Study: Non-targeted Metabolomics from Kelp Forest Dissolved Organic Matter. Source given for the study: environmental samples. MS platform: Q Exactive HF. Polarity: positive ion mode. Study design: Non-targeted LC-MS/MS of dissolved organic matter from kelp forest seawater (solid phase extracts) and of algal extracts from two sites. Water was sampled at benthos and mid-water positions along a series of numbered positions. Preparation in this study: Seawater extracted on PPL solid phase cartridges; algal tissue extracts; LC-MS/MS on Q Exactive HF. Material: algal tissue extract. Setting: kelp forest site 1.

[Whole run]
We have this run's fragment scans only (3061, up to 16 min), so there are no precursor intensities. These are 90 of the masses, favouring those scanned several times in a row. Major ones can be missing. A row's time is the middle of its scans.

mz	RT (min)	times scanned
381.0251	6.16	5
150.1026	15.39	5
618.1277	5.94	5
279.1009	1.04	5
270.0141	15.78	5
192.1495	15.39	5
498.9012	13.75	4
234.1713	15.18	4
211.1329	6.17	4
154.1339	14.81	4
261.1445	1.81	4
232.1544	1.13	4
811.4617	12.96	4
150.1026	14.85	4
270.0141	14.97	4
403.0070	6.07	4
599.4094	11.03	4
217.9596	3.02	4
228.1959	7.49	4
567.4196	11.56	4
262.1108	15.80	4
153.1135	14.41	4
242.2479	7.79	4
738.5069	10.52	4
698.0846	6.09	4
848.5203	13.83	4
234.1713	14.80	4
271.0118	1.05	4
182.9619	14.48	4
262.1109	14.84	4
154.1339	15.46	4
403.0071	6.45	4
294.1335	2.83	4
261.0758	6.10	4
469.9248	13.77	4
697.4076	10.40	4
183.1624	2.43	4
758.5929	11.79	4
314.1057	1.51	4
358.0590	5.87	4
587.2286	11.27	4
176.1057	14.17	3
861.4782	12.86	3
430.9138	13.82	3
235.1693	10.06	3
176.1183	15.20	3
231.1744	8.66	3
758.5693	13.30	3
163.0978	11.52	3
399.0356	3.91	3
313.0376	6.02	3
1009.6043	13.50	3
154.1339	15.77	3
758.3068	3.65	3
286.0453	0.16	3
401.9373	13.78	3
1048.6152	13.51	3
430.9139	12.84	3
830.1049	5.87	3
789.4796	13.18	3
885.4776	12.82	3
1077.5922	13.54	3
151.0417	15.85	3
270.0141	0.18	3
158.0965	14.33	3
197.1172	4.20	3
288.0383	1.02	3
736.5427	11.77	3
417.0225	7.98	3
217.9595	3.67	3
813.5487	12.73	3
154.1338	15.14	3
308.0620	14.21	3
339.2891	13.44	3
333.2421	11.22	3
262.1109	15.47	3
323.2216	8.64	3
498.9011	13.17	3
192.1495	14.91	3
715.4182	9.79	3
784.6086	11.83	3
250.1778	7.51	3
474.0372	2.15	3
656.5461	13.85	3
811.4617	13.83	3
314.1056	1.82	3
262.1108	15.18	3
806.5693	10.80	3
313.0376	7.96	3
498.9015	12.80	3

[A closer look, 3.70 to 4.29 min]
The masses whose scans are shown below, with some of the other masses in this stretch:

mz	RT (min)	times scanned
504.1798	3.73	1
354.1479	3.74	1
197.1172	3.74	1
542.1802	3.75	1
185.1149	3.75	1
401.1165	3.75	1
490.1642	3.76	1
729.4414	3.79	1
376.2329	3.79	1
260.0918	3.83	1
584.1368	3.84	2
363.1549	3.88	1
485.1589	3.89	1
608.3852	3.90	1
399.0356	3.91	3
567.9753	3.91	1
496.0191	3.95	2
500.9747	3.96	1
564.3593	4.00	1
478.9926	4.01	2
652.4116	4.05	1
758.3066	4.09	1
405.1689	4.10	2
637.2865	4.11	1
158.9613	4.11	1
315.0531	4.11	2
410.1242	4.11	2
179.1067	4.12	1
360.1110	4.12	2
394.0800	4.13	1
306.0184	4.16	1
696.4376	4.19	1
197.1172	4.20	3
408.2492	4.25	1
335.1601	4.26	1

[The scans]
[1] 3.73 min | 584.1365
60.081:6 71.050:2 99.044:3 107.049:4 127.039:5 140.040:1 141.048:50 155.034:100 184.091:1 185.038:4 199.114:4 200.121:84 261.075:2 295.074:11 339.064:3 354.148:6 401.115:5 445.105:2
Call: Small ions: 127.039 C6H7O3+, 60.081 C3H10N+. No confident formula. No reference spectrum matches.

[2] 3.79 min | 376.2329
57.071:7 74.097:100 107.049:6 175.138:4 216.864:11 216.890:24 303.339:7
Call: Small ions: 107.049 C7H7O+, 74.097 C4H12N+. Candidate ion formulas, none certain: C18H34NO7+ 0.33. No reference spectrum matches.

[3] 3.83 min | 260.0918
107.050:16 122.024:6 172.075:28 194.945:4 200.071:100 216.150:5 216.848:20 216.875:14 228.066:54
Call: Ion formula C14H14NO4+; adduct and structure open.
Assigned peaks:
107.050 C7H7O+ (loss of C7H7NO3)
122.024 C6H4NO2+ (loss of C8H10O2)
200.071 C12H10NO2+ (loss of C2H4O2)
228.066 C13H10NO3+ (loss of CH4O)

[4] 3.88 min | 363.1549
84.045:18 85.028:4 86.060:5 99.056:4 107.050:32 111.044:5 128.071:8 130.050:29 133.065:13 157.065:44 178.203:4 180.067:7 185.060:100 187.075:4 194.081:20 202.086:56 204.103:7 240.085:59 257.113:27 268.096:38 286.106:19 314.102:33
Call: Small ions: 157.065 C11H9O+, 133.065 C9H9O+, 130.050 C5H8NO3+, 128.071 C6H10NO2+, 107.050 C7H7O+, 84.045 C4H6NO+. No confident formula. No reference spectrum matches.

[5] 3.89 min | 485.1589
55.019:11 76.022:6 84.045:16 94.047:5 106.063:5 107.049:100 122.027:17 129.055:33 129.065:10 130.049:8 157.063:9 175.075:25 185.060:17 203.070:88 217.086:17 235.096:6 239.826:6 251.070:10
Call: Small ions: 129.055 C6H9O3+, 107.049 C7H7O+, 84.045 C4H6NO+. No confident formula. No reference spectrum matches.

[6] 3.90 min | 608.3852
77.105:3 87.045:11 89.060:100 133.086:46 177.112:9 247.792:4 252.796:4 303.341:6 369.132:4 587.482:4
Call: HO-PEG13-OH, OCCOCCOCCOCCOCCOCCOCCOCCOCCOCCOCCOCCOCCO; C26H54O14, [M+NH4]+. No standard was run.
Chance of each structure for C26H54O14 [M+NH4]+:
HO-PEG13-OH, OCCOCCOCCOCCOCCOCCOCCOCCOCCOCCOCCOCCOCCO (0.96)
something else (0.04)
Assigned peaks:
87.045 C4H7O2+
89.060 C4H9O2+ (*CCOCCO)
133.086 C6H13O3+ (*CCOCCOCCO)
177.112 C8H17O4+ (*CCOCCOCCOCCO)

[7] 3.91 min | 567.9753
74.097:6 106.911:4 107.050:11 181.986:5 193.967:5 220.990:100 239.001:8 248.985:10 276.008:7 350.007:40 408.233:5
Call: Small ions: 107.050 C7H7O+, 74.097 C4H12N+. No confident formula. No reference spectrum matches.

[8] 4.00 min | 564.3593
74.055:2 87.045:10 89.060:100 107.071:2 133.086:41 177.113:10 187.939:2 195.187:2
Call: dodecaethylene glycol, OCCOCCOCCOCCOCCOCCOCCOCCOCCOCCOCCOCCO; C24H50O13, [M+NH4]+. No standard was run.
Chance of each structure for C24H50O13 [M+NH4]+:
dodecaethylene glycol, OCCOCCOCCOCCOCCOCCOCCOCCOCCOCCOCCOCCO (0.97)
something else (0.03)
Assigned peaks:
87.045 C4H7O2+
89.060 C4H9O2+ (*CCOCCO)
133.086 C6H13O3+ (*CCOCCOCCO)
177.113 C8H17O4+ (*CCOCCOCCOCCO)

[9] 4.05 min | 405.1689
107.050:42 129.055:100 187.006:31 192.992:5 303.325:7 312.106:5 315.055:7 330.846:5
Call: Small ions: 129.055 C6H9O3+, 107.050 C7H7O+. No confident formula. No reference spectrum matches.

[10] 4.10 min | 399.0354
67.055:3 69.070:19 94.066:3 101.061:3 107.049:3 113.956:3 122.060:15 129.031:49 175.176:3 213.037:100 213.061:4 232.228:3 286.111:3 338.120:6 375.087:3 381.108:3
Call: Small ions: 122.060 C7H8NO+, 69.070 C5H9+. Candidate ion formulas, none certain: C17H11ClF3N2O4+ 0.12. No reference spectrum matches.

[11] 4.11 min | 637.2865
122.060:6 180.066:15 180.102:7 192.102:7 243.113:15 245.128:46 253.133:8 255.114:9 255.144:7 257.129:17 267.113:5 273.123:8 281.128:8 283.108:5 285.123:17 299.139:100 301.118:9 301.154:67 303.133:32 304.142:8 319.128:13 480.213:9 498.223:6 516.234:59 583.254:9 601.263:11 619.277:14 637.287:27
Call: Precursor loses H2O to 619.277. Small ions: 122.060 C7H8NO+. No confident formula. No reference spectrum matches.

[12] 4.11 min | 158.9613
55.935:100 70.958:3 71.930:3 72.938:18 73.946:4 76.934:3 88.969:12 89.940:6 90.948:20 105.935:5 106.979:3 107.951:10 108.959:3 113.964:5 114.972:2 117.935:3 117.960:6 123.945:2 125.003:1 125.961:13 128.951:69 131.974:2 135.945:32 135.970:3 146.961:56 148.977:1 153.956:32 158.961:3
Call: Likely salt cluster ion.

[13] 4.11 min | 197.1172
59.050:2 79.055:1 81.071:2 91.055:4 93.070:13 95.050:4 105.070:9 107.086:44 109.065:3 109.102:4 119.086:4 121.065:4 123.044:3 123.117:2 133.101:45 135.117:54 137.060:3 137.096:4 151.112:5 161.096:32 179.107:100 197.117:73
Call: [M+H]+ of Loliolide (C11H16O3); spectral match. CC1(C)CC(O)CC2(C)OC(=O)C=C12. Class: Benzofurans.
Assigned peaks:
79.055 C6H7+ (loss of C5H10O3)
81.071 C6H9+ (loss of C5H8O3)
91.055 C7H7+ (loss of C4H10O3)
93.070 C7H9+ (loss of C4H8O3)
95.050 C6H7O+ (loss of C5H10O2)
105.070 C8H9+ (loss of C3H8O3)
107.086 C8H11+ (loss of C3H6O3)
109.065 C7H9O+ (loss of C4H8O2)
109.102 C8H13+ (loss of C3H4O3)
119.086 C9H11+ (loss of C2H6O3)
121.065 C8H9O+ (loss of C3H8O2)
123.044 C7H7O2+ (loss of C4H10O)
123.117 C9H15+ (loss of C2H2O3)
133.101 C10H13+ (loss of CH2O2 + H2O)
135.117 C10H15+ (loss of CH2O3)
137.060 C8H9O2+ (loss of C3H8O)
137.096 C9H13O+ (loss of C2H4O2)
151.112 C10H15O+ (loss of CH2O2)
161.096 C11H13O+ (loss of 2 H2O)
179.107 C11H15O2+ (loss of H2O)
197.117 C11H17O3+ precursor

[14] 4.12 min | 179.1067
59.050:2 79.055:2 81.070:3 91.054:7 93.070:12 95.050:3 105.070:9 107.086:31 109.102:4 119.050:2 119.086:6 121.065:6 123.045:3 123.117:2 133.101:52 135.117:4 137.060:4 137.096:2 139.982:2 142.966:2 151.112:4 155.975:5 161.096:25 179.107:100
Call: Comes out with scan 13, and the two masses fit one molecule, C11H16O3, as [M+H]+ there and [M+H-H2O]+ here. That would make the ion C11H15O2+.
Assigned peaks:
59.050 C3H7O+ (loss of C8H8O)
81.070 C6H9+ (loss of C5H6O2)
91.054 C7H7+ (loss of C4H8O2)
93.070 C7H9+ (loss of C4H6O2)
95.050 C6H7O+ (loss of C5H8O)
105.070 C8H9+ (loss of C3H6O2)
107.086 C8H11+ (loss of C3H4O2)
109.102 C8H13+ (loss of C3H2O2)
119.050 C8H7O+ (loss of C3H8O)
119.086 C9H11+ (loss of C2H4O2)
121.065 C8H9O+ (loss of C3H6O)
123.045 C7H7O2+ (loss of C4H8)
133.101 C10H13+ (loss of CH2O2)
135.117 C10H15+ (loss of CO2)
137.060 C8H9O2+ (loss of C3H6)
137.096 C9H13O+ (loss of C2H2O)
151.112 C10H15O+ (loss of CO)
161.096 C11H13O+ (loss of H2O)
179.107 C11H15O2+ precursor

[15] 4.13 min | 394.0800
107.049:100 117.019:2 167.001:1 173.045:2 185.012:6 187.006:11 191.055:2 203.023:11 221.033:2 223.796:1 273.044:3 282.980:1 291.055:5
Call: Candidate ion formulas, none certain: C17H17ClN3O6+ 0.62. Top candidate: [M+H]+ of C17H16ClN3O6. Under C17H17ClN3O6+: assigned product ions: 203.023 C7H8ClN2O3+, 185.012 C7H6ClN2O2+, 107.049 C7H7O+. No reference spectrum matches.

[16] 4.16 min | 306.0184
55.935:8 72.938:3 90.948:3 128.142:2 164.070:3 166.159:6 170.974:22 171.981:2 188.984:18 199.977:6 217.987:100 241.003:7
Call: Likely inorganic or metal-containing ion.

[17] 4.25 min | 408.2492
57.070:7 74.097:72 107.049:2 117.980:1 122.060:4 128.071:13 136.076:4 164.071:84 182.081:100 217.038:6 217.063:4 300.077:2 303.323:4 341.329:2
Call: Small ions: 128.071 C6H10NO2+, 74.097 C4H12N+, 57.070 C4H9+. No confident formula. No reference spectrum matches.

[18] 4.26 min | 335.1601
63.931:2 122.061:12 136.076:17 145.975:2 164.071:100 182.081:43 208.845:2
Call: Ion formula C17H23N2O5+; adduct and structure open.
Chance of each structure for C17H22N2O5 [M+H]+:
CC(=O)c1c(C)[nH]c(C(=O)N2CC3COCCC3(C(=O)O)C2)c1C (0.18)
something else (0.82)
Assigned peaks:
122.061 C7H8NO+
136.076 C8H10NO+ (loss of C9H13NO4)
164.071 C9H10NO2+ (loss of C8H13NO3)
182.081 C9H12NO3+ (loss of C8H11NO2)

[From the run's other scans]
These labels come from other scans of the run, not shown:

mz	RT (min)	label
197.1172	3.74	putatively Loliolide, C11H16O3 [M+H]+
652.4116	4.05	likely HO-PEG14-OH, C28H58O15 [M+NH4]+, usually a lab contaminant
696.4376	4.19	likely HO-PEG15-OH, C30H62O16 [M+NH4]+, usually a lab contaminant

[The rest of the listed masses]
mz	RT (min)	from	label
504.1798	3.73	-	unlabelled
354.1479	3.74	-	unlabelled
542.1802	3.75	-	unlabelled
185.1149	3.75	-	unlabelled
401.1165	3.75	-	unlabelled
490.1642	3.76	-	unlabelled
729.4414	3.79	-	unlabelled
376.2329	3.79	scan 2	unlabelled
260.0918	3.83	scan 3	C14H14NO4+
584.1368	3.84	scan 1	unlabelled
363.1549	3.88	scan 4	unlabelled
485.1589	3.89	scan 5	unlabelled
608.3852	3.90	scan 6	HO-PEG13-OH, C26H54O14 [M+NH4]+, usually a lab contaminant
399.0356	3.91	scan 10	unlabelled
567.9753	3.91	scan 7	unlabelled
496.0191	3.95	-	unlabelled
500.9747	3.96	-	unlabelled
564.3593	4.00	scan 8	dodecaethylene glycol, C24H50O13 [M+NH4]+, usually a lab contaminant
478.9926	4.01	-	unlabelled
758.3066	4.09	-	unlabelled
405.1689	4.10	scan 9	unlabelled
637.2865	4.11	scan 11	unlabelled
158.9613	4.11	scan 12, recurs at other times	probably a salt cluster ion (perhaps background, or a peak's tail)
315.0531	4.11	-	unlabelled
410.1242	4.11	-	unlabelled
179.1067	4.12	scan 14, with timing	probably [M+H-H2O]+ of the molecule that gives 197.1172 (putatively Loliolide)
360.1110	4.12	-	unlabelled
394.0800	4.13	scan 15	unlabelled
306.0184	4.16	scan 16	probably an inorganic or metal-containing ion
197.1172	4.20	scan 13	putatively Loliolide, C11H16O3 [M+H]+
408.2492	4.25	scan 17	unlabelled
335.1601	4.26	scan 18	C17H23N2O5+

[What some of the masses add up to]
- At 4.20 min, 2 masses probably come from one molecule, putatively Loliolide (C11H16O3): 197.1172 [M+H]+ and 179.1067 [M+H-H2O]+.